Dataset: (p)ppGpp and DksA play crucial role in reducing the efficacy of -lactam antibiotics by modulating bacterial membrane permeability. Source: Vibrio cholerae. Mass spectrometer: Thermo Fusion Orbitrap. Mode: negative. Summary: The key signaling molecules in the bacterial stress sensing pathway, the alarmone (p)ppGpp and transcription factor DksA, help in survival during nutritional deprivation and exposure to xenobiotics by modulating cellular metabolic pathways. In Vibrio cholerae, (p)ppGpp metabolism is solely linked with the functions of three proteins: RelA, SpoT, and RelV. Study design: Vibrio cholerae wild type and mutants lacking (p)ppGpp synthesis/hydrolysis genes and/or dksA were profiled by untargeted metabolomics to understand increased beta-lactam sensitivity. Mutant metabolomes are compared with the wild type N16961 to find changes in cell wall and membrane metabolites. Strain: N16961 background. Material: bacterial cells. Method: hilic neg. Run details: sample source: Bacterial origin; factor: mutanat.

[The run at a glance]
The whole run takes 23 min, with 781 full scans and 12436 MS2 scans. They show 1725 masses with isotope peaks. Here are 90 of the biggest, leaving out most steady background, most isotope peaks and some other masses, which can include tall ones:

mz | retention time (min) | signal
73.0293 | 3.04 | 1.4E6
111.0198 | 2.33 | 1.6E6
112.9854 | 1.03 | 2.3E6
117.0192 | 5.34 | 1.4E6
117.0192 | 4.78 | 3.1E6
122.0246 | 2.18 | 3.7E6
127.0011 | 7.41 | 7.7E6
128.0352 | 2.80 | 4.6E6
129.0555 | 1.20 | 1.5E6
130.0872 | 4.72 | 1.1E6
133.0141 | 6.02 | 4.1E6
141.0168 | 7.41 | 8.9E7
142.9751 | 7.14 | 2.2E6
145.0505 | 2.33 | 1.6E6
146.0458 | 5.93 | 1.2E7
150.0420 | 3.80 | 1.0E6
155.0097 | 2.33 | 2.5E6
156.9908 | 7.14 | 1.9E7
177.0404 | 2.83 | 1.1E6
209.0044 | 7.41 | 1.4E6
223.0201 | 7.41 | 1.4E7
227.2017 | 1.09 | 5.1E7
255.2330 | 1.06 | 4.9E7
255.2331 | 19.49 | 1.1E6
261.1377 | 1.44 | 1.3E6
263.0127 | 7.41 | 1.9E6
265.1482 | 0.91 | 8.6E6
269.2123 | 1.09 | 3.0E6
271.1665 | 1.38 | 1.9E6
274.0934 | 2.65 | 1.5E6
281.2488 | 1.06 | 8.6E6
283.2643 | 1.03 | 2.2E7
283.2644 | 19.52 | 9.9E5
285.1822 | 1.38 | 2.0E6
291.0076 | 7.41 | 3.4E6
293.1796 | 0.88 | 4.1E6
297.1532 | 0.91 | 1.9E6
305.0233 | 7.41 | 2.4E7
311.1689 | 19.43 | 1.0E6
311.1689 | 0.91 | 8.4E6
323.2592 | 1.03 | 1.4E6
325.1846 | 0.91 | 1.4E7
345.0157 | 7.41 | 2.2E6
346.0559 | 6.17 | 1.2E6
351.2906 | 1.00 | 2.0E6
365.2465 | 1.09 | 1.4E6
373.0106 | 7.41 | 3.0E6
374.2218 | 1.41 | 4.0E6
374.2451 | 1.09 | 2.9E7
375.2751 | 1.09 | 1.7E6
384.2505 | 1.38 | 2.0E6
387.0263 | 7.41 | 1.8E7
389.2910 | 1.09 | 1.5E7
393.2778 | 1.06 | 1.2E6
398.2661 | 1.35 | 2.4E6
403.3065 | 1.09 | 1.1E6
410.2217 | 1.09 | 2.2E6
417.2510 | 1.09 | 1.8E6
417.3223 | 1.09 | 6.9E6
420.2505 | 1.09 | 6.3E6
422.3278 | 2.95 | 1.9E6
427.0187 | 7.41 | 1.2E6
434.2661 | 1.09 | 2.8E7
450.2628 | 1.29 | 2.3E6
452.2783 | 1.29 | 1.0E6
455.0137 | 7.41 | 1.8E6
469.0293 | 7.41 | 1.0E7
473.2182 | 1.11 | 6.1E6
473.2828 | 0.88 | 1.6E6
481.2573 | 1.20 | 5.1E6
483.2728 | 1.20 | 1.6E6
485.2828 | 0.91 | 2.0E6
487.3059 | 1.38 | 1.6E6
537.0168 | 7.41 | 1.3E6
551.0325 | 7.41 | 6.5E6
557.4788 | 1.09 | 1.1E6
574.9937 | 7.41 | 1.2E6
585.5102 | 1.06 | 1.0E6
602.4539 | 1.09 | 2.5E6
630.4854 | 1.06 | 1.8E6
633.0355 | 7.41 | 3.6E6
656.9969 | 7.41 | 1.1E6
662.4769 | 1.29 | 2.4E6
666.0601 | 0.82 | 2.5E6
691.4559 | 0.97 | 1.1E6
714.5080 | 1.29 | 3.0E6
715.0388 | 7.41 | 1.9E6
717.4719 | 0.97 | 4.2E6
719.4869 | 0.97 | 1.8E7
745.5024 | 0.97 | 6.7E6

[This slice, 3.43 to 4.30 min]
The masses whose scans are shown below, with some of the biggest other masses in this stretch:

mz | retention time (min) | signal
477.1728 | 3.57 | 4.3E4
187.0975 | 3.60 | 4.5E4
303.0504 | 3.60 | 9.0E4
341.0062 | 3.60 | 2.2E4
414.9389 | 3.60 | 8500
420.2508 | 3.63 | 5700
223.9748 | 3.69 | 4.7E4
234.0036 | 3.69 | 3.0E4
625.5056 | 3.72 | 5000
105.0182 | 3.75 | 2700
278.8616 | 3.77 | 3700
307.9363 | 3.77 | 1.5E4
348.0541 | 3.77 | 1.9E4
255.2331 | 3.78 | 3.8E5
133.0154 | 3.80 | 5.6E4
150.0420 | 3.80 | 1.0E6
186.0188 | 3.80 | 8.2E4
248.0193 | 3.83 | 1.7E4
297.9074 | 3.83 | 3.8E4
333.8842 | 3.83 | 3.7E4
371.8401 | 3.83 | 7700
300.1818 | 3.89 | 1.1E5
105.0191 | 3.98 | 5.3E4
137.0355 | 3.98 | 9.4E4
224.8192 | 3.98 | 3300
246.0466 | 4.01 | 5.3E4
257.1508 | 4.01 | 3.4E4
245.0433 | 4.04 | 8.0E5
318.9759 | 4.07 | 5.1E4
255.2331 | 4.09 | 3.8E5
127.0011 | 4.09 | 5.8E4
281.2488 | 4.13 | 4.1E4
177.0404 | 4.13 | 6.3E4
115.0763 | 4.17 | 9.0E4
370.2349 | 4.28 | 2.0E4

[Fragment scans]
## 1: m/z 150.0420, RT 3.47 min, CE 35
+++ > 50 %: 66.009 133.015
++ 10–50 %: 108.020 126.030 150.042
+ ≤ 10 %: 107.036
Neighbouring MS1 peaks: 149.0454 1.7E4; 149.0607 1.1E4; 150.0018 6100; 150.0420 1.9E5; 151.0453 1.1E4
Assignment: Level 2: guanine | C5H5N5O | [M-H]- | Nc1nc2nc[nH]c2c(=O)[nH]1. Belongs to Organoheterocyclic compounds > Imidazopyrimidines.
Peaks: 107.036 C4H3N4- (loss of HNCO); 108.020 C4H2N3O- (loss of CH2N2); 150.042 precursor

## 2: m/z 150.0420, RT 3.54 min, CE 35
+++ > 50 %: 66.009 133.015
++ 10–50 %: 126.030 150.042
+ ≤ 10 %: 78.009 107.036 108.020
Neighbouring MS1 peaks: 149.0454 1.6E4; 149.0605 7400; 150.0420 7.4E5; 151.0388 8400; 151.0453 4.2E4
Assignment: [M-H]-, C5H5N5O, Nc1nc2nc[nH]c2c(=O)[nH]1, guanine [level 2]. Class: Organoheterocyclic compounds > Imidazopyrimidines.
Peaks: 78.009 C3N3- (loss of C2H4N2O); 107.036 C4H3N4- (loss of HNCO); 108.020 C4H2N3O- (loss of CH2N2); 150.042 precursor

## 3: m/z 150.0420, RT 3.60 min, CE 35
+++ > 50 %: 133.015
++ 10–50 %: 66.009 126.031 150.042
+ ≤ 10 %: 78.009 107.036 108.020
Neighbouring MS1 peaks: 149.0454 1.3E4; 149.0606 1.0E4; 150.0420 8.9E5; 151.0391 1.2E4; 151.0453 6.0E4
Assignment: Neutral formula C5H5N5O ([M-H]-); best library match guanine, SMILES Nc1nc2nc[nH]c2c(=O)[nH]1. (Organoheterocyclic compounds / Imidazopyrimidines).
Peaks: 78.009 C3N3- (loss of C2H4N2O); 107.036 C4H3N4- (loss of HNCO); 108.020 C4H2N3O- (loss of CH2N2); 150.042 precursor

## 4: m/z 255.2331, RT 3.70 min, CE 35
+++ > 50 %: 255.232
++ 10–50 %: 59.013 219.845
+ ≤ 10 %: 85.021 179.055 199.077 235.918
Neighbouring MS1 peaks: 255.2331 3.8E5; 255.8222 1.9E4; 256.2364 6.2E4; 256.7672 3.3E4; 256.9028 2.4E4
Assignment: Composition C16H31O2-; not identified further. Possibly formed in the source. (p = 0.92).
Peaks: 59.013 C2H3O2- (loss of C14H28); 255.232 precursor

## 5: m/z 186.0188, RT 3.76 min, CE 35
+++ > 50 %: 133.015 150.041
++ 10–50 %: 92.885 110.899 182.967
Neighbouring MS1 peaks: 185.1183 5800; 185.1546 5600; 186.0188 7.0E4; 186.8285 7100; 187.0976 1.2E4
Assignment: This mass peaks at the same time as that of scan 1, and the two masses fit one molecule, C5H5N5O, as [M-H]- there and [M+Cl]- here. That would make the ion C5H5ClN5O-.
Structure candidates for C5H5N5O [M+Cl]-, most likely first: 0.35 guanine, Nc1nc(O)c2[nH]cnc2n1; 0.65 other
Peaks: 150.041 C5H4N5O- (loss of HCl)

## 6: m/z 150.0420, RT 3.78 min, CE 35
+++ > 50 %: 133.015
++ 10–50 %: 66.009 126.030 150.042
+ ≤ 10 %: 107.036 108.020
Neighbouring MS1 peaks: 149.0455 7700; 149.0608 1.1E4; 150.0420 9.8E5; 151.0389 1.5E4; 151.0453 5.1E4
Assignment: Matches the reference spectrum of guanine. Formula C5H5N5O, ion [M-H]-, structure Nc1nc2nc[nH]c2c(=O)[nH]1. Compound class: Organoheterocyclic compounds / Imidazopyrimidines.
Peaks: 107.036 C4H3N4- (loss of HNCO); 108.020 C4H2N3O- (loss of CH2N2); 150.042 precursor

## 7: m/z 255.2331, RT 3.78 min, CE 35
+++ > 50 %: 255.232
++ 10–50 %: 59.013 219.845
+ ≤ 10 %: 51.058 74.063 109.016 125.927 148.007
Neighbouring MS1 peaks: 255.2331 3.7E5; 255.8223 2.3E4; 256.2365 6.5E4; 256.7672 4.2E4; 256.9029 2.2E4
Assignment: Composition C16H31O2-; not identified further. Possibly formed in the source. (p = 0.97).
Peaks: 59.013 C2H3O2- (loss of C14H28); 255.232 precursor

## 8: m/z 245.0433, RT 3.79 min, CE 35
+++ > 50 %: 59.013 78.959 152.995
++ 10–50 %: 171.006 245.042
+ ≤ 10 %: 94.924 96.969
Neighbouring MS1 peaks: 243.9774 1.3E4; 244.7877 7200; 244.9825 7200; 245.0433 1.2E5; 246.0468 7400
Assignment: Composition C6H14O8P-; not identified further. (p = 0.97). Likely class: Organic phosphoric acids and derivatives.
Peaks: 59.013 C2H3O2- (loss of C4H11O6P); 78.959 O3P- (loss of C6H14O5); 96.969 H2O4P- (loss of C6H12O4); 152.995 C3H6O5P- (loss of C3H8O3); 171.006 C3H8O6P- (loss of C3H6O2); 245.042 precursor

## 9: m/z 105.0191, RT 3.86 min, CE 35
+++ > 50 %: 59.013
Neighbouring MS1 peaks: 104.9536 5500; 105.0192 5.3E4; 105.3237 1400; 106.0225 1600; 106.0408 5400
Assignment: Composition C3H5O4-; not identified further. (p = 1.00).
Peaks: 59.013 C2H3O2- (loss of CH2O2)

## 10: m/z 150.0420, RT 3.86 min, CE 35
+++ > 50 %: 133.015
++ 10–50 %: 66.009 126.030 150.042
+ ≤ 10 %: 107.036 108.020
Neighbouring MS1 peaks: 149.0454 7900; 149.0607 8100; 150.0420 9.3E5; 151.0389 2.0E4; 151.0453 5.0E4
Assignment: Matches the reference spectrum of guanine. Formula C5H5N5O, ion [M-H]-, structure Nc1nc2nc[nH]c2c(=O)[nH]1. Belongs to Organoheterocyclic compounds / Imidazopyrimidines.
Peaks: 107.036 C4H3N4- (loss of HNCO); 108.020 C4H2N3O- (loss of CH2N2); 150.042 precursor

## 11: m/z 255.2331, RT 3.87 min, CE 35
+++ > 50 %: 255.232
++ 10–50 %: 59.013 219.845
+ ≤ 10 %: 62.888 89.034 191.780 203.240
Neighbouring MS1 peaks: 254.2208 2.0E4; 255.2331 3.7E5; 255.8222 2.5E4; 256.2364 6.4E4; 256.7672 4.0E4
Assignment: Composition C16H31O2-; not identified further. (p = 0.93).
Structure candidates for C16H32O2 [M-H]-, most likely first: 0.08 tetradecan-2-yl acetate, CCCCCCCCCCCCC(C)OC(C)=O; 0.06 Tetradecyl acetate, CCCCCCCCCCCCCCOC(C)=O; 0.05 tetradecan-6-yl acetate, CCCCCCCCC(CCCCC)OC(C)=O; 0.04 tetradecan-7-yl acetate, CCCCCCCC(CCCCCC)OC(C)=O; 0.77 other
Peaks: 59.013 C2H3O2- (loss of C14H28); 255.232 precursor

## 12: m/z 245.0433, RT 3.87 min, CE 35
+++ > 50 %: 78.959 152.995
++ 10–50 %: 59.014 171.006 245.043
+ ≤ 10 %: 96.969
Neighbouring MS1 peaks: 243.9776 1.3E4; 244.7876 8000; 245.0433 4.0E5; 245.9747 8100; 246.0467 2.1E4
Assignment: Composition C6H14O8P-; not identified further. (p = 1.00).
Peaks: 59.014 C2H3O2- (loss of C4H11O6P); 78.959 O3P- (loss of C6H14O5); 96.969 H2O4P- (loss of C6H12O4); 152.995 C3H6O5P- (loss of C3H8O3); 171.006 C3H8O6P- (loss of C3H6O2); 245.043 precursor

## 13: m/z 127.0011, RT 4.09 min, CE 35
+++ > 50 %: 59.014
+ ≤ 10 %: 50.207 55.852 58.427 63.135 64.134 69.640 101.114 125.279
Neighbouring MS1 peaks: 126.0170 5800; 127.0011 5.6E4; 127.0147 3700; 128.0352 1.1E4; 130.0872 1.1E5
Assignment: Likely Glyceric acid, O=C(O)C(O)CO (C3H6O4, [M+Na-2H]-). This ion alone may not settle the call. (p = 0.71).
Peaks: 59.014 C2H3O2- acetate or sugar cross-ring ion

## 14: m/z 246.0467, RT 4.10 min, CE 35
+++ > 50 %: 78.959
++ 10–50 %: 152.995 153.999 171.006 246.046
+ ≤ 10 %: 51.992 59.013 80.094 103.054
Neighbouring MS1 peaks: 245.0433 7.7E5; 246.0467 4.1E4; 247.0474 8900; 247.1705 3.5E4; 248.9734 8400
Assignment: Tentatively glycero-3-phospho-(1'-glycerol), O=P(O)(OCC(O)CO)OCC(O)CO (C6H15O8P, [M-H]-). What was isolated is the M+1 isotope of that ion. (p = 0.59)

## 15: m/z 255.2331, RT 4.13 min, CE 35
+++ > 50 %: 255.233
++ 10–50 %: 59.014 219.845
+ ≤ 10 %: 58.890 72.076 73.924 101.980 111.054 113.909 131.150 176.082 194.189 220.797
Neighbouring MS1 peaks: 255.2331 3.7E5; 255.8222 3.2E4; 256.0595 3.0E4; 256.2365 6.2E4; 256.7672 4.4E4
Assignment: Ion formula probably C16H31O2-.

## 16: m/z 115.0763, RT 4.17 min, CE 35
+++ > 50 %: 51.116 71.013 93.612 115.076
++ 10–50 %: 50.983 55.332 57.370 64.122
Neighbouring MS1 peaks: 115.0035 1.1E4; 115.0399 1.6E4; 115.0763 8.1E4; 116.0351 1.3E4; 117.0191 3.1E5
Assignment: Composition C6H11O2-; not identified further. A better scan would help confirm this. Some main peaks are unassigned, so the spectrum may be mixed.

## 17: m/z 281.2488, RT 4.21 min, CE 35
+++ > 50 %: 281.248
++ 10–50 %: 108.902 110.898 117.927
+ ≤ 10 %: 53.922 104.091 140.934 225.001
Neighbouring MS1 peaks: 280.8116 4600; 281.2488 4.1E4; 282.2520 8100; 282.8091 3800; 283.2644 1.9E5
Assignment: Ion formula probably C18H33O2-.

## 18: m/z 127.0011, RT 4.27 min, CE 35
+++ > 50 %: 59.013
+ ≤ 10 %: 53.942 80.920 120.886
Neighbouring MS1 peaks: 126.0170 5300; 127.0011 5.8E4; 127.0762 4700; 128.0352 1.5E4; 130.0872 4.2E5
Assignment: Likely formula C3H6O4 ([M+Na-2H]-, ion C3H4NaO4-). This ion alone may not settle the call. (p = 0.77).
Peaks: 59.013 C2H3O2- (loss of CHNaO2)

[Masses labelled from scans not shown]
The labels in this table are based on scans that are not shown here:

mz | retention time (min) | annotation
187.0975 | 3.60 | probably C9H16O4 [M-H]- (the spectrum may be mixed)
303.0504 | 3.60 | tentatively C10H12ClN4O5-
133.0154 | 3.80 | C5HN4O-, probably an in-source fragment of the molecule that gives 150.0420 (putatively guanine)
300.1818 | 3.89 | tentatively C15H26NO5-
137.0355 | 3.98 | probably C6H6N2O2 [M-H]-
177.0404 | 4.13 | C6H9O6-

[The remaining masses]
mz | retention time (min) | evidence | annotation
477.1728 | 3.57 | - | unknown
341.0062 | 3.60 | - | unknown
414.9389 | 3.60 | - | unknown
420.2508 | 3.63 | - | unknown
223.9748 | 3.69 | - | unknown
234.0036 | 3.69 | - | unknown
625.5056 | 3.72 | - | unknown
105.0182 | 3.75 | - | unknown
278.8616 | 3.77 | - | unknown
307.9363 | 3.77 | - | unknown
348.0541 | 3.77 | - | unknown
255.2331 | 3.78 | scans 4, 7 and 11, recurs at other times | C16H31O2- (perhaps background, or a peak's tail)
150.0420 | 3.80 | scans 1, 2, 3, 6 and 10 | putatively guanine, C5H5N5O [M-H]-
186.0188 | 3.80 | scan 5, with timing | probably [M+Cl]- of the molecule that gives 150.0420 (putatively guanine)
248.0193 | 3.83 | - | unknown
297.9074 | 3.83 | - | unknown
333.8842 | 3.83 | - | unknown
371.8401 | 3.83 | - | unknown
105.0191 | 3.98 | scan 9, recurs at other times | C3H5O4- (perhaps background, or a peak's tail)
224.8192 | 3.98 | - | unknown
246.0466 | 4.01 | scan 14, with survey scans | probably an isotope peak of 245.0433
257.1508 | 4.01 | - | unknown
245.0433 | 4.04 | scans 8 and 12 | C6H14O8P-
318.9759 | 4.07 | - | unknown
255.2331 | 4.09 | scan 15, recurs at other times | tentatively C16H31O2- (perhaps background, or a peak's tail)
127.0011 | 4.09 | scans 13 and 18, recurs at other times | likely Glyceric acid, C3H6O4 [M+Na-2H]- (perhaps background, or a peak's tail)
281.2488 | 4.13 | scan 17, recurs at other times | tentatively C18H33O2- (perhaps background, or a peak's tail)
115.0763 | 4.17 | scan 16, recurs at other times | probably C6H11O2- (the spectrum may be mixed) (perhaps background, or a peak's tail)
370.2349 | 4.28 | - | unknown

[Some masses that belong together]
- At 3.80 min, 3 masses probably come from one molecule, putatively guanine (C5H5N5O): 150.0420 [M-H]-, 186.0188 [M+Cl]- and 133.0154 fragment.